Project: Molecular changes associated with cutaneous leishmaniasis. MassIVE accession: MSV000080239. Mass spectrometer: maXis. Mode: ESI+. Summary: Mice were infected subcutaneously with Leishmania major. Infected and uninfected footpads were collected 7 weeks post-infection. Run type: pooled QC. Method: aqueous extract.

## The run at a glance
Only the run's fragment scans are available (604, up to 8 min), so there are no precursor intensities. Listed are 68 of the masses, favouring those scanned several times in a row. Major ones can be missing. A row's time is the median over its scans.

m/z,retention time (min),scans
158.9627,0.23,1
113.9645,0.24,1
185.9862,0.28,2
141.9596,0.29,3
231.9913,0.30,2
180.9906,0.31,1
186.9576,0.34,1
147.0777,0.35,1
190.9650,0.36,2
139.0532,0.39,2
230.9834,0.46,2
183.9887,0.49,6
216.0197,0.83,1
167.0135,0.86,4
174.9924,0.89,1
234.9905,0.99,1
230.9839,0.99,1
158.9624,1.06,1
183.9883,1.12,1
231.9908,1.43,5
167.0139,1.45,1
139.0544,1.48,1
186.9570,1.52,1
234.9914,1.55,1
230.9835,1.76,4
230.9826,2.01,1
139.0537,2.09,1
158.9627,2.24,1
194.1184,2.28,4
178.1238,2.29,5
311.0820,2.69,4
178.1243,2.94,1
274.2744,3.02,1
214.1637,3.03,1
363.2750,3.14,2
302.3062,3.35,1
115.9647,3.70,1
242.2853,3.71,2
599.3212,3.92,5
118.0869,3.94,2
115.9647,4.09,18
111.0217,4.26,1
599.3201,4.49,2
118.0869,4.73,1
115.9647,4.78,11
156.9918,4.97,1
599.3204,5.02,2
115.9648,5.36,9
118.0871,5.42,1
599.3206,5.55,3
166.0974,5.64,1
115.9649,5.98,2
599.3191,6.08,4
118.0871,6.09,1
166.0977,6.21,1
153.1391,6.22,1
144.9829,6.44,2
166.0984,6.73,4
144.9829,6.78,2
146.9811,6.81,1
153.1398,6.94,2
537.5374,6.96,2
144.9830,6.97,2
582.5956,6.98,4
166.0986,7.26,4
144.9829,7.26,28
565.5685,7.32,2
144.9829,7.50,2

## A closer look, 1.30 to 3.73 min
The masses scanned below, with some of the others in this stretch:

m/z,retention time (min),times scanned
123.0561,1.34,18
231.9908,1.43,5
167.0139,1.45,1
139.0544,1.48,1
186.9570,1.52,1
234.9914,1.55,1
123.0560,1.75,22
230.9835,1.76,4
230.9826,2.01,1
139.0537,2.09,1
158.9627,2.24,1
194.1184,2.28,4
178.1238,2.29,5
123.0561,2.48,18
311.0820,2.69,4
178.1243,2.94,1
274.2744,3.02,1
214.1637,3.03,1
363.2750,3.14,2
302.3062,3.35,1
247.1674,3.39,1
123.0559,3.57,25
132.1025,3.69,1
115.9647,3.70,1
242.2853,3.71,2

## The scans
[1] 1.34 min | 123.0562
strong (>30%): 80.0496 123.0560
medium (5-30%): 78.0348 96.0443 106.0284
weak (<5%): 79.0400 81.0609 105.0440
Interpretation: Nicotinamide, NC(=O)c1cccnc1; C6H6N2O, [M+H]+. No standard was run. (p = 0.90).
Peaks: 123.0560 = precursor; 106.0284 = C6H4NO+ (NH3 lost); 96.0443 = C5H6NO+ (HCN lost); 80.0496 = C5H6N+ (HNCO lost); 78.0348 = C5H4N+ (CH3NO lost)
Chance of each structure for C6H6N2O [M+H]+: Nicotinamide, NC(=O)c1cccnc1 (90%); something else (10%)

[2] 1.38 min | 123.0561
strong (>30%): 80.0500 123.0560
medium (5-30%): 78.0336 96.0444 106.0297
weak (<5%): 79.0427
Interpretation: Nicotinamide, NC(=O)c1cccnc1; C6H6N2O, [M+H]+. No standard was run. (p = 0.91).
Peaks: 123.0560 = precursor; 106.0297 = C6H4NO+ (NH3 lost); 96.0444 = C5H6NO+ (HCN lost); 80.0500 = C5H6N+ (HNCO lost); 78.0336 = C5H4N+ (CH3NO lost)
Chance of each structure for C6H6N2O [M+H]+: Nicotinamide, NC(=O)c1cccnc1 (91%); something else (9%)

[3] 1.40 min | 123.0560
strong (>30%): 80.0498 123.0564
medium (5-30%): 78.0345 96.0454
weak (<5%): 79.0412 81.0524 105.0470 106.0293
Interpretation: Nicotinamide, NC(=O)c1cccnc1; C6H6N2O, [M+H]+. No standard was run. (p = 0.91).
Peaks: 123.0564 = precursor; 106.0293 = C6H4NO+ (NH3 lost); 96.0454 = C5H6NO+ (HCN lost); 80.0498 = C5H6N+ (HNCO lost); 78.0345 = C5H4N+ (CH3NO lost)
Chance of each structure for C6H6N2O [M+H]+: Nicotinamide, NC(=O)c1cccnc1 (91%); something else (9%)

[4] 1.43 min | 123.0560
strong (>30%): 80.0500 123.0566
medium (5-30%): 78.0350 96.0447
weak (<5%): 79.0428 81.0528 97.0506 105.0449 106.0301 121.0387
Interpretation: Nicotinamide, NC(=O)c1cccnc1; C6H6N2O, [M+H]+. No standard was run. (p = 0.91).
Peaks: 123.0566 = precursor; 106.0301 = C6H4NO+ (NH3 lost); 105.0449 = C6H5N2+ (H2O lost); 96.0447 = C5H6NO+ (HCN lost); 80.0500 = C5H6N+ (HNCO lost); 78.0350 = C5H4N+ (CH3NO lost)
Chance of each structure for C6H6N2O [M+H]+: Nicotinamide, NC(=O)c1cccnc1 (91%); something else (9%)

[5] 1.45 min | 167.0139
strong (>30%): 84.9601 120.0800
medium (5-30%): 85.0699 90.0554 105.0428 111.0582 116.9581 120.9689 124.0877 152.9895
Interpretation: Reads as inorganic or metal-containing ion. A better scan would help confirm this. (p = 0.71)

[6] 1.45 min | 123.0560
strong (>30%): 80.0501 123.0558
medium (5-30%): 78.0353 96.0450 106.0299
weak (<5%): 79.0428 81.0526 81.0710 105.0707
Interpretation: Nicotinamide, NC(=O)c1cccnc1; C6H6N2O, [M+H]+. No standard was run. (p = 0.90). Class: Pyridines and derivatives.
Peaks: 123.0558 = precursor; 106.0299 = C6H4NO+ (NH3 lost); 96.0450 = C5H6NO+ (HCN lost); 80.0501 = C5H6N+ (HNCO lost); 78.0353 = C5H4N+ (CH3NO lost)
Chance of each structure for C6H6N2O [M+H]+: Nicotinamide, NC(=O)c1cccnc1 (90%); something else (10%)

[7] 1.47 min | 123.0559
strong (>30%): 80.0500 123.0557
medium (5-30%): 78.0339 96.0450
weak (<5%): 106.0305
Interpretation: Nicotinamide, NC(=O)c1cccnc1; C6H6N2O, [M+H]+. No standard was run. (p = 0.90). Class: Pyridines and derivatives.
Peaks: 123.0557 = precursor; 96.0450 = C5H6NO+ (HCN lost); 80.0500 = C5H6N+ (HNCO lost); 78.0339 = C5H4N+ (CH3NO lost)
Chance of each structure for C6H6N2O [M+H]+: Nicotinamide, NC(=O)c1cccnc1 (90%); something else (10%)

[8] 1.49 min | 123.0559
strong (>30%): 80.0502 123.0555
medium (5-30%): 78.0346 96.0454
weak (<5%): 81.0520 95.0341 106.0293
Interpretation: Nicotinamide, NC(=O)c1cccnc1; C6H6N2O, [M+H]+. No standard was run. (p = 0.91).
Peaks: 123.0555 = precursor; 106.0293 = C6H4NO+ (NH3 lost); 96.0454 = C5H6NO+ (HCN lost); 80.0502 = C5H6N+ (HNCO lost); 78.0346 = C5H4N+ (CH3NO lost)
Chance of each structure for C6H6N2O [M+H]+: Nicotinamide, NC(=O)c1cccnc1 (91%); something else (9%)

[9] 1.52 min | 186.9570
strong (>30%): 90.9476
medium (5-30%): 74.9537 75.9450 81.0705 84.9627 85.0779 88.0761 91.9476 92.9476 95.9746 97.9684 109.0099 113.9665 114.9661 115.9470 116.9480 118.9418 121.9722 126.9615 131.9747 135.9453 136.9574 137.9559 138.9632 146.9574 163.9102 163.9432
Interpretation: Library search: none. Formula: undetermined.

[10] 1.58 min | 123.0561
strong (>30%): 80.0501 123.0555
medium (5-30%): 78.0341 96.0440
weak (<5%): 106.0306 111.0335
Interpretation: Likely Nicotinamide, NC(=O)c1cccnc1 (C6H6N2O, [M+H]+). (p = 0.90). Class: Pyridines and derivatives.
Peaks: 123.0555 = precursor; 106.0306 = C6H4NO+ (NH3 lost); 96.0440 = C5H6NO+ (HCN lost); 80.0501 = C5H6N+ (HNCO lost); 78.0341 = C5H4N+ (CH3NO lost)
Chance of each structure for C6H6N2O [M+H]+: Nicotinamide, NC(=O)c1cccnc1 (90%); something else (10%)

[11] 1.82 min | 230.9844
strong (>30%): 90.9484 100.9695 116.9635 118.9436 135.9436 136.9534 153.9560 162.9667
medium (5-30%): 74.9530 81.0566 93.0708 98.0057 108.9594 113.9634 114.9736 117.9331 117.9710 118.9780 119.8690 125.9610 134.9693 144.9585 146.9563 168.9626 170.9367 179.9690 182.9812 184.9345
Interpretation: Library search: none. Formula: undetermined. Mass differences fit CH4S to 182.9812.

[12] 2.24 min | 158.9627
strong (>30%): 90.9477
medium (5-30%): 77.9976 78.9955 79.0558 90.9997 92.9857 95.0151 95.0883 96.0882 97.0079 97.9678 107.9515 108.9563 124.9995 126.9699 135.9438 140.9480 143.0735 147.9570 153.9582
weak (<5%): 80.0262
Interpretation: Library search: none. Formula: undetermined. Mass differences fit HPO3 to 78.9955.

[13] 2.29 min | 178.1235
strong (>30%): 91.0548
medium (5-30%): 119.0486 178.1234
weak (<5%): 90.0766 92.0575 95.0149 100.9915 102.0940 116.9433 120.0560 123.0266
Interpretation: Composition C11H16NO+; not identified further. A better scan would help confirm this. (p = 0.94).
Peaks: 178.1234 = precursor; 119.0486 = C8H7O+ (C3H9N lost); 91.0548 = C7H7+ (C4H9NO lost)

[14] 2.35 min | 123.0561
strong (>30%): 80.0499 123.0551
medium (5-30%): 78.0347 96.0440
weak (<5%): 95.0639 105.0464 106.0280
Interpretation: Likely Nicotinamide, NC(=O)c1cccnc1 (C6H6N2O, [M+H]+). (p = 0.90). Class: Pyridines and derivatives.
Peaks: 123.0551 = precursor; 106.0280 = C6H4NO+ (NH3 lost); 96.0440 = C5H6NO+ (HCN lost); 80.0499 = C5H6N+ (HNCO lost); 78.0347 = C5H4N+ (CH3NO lost)
Chance of each structure for C6H6N2O [M+H]+: Nicotinamide, NC(=O)c1cccnc1 (90%); something else (10%)

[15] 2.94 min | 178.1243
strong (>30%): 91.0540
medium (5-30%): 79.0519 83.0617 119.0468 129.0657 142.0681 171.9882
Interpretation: Composition C11H16NO+; not identified further. A better scan would help confirm this. (p = 0.90).
Peaks: 91.0540 = C7H7+ (C4H9NO lost)

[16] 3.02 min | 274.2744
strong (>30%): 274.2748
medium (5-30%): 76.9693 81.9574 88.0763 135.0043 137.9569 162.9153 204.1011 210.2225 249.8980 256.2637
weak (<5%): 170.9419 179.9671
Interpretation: Composition C16H36NO2+; not identified further.

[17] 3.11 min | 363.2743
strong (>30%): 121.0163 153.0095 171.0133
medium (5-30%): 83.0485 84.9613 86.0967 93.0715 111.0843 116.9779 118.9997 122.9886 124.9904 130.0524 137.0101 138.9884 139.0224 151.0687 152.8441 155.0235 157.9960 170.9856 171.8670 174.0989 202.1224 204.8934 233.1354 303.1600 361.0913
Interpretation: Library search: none. Formula: undetermined. Fragments with one fitting formula: 93.0715 C7H9+, 86.0967 C5H12N+.

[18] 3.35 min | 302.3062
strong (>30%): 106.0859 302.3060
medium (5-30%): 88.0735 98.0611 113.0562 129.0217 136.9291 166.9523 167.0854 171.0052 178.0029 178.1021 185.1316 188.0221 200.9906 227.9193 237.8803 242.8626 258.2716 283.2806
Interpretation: Tentative composition C18H40NO2+. Much of the strong signal is not assigned to this ion.

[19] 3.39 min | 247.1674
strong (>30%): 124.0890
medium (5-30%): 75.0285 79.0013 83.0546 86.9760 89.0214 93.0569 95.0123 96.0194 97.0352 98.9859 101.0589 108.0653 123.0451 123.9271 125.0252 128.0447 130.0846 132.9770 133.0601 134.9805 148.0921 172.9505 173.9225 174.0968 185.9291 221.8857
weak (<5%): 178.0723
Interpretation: Tentative composition C14H24NaO2+. Another ion of the same compound would help confirm this. Much of the strong signal is not assigned to this ion.

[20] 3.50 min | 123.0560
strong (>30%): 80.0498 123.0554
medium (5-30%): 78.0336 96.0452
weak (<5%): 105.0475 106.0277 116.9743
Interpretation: Likely Nicotinamide, NC(=O)c1cccnc1 (C6H6N2O, [M+H]+). (p = 0.89).
Peaks: 123.0554 = precursor; 106.0277 = C6H4NO+ (NH3 lost); 96.0452 = C5H6NO+ (HCN lost); 80.0498 = C5H6N+ (HNCO lost); 78.0336 = C5H4N+ (CH3NO lost)
Chance of each structure for C6H6N2O [M+H]+: Nicotinamide, NC(=O)c1cccnc1 (89%); something else (11%)

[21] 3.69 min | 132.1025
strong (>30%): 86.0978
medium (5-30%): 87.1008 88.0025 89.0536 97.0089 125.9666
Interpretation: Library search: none. Ranked ion formulas (unconfirmed): C6H14NO2+ 0.34. Mass differences fit CH2O2 to 86.0978. Fragments with one fitting formula: 86.0978 C5H12N+.

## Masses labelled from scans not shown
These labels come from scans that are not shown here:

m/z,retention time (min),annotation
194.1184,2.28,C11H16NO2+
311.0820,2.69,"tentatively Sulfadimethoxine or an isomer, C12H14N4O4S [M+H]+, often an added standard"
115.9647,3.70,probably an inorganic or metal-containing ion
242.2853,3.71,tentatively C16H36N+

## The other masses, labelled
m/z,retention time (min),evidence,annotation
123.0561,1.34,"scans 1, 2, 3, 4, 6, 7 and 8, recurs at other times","Nicotinamide, C6H6N2O [M+H]+ (perhaps background, or a peak's tail)"
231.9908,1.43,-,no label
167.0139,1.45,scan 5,probably an inorganic or metal-containing ion
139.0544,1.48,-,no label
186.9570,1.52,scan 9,no label
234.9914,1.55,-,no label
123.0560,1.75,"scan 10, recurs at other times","likely Nicotinamide, C6H6N2O [M+H]+ (perhaps background, or a peak's tail)"
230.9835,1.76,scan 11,no label
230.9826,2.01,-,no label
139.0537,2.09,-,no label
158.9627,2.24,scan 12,no label
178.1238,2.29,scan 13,probably C11H16NO+
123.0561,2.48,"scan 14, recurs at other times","likely Nicotinamide, C6H6N2O [M+H]+ (perhaps background, or a peak's tail)"
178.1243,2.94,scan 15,probably C11H16NO+
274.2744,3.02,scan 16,probably C16H36NO2+
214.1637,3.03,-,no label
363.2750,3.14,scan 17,no label
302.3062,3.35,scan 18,tentatively C18H40NO2+ (the spectrum may be mixed)
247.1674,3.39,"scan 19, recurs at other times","tentatively C14H24NaO2+ (the spectrum may be mixed) (perhaps background, or a peak's tail)"
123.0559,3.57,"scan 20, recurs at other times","likely Nicotinamide, C6H6N2O [M+H]+ (perhaps background, or a peak's tail)"
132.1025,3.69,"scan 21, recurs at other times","no label (perhaps background, or a peak's tail)"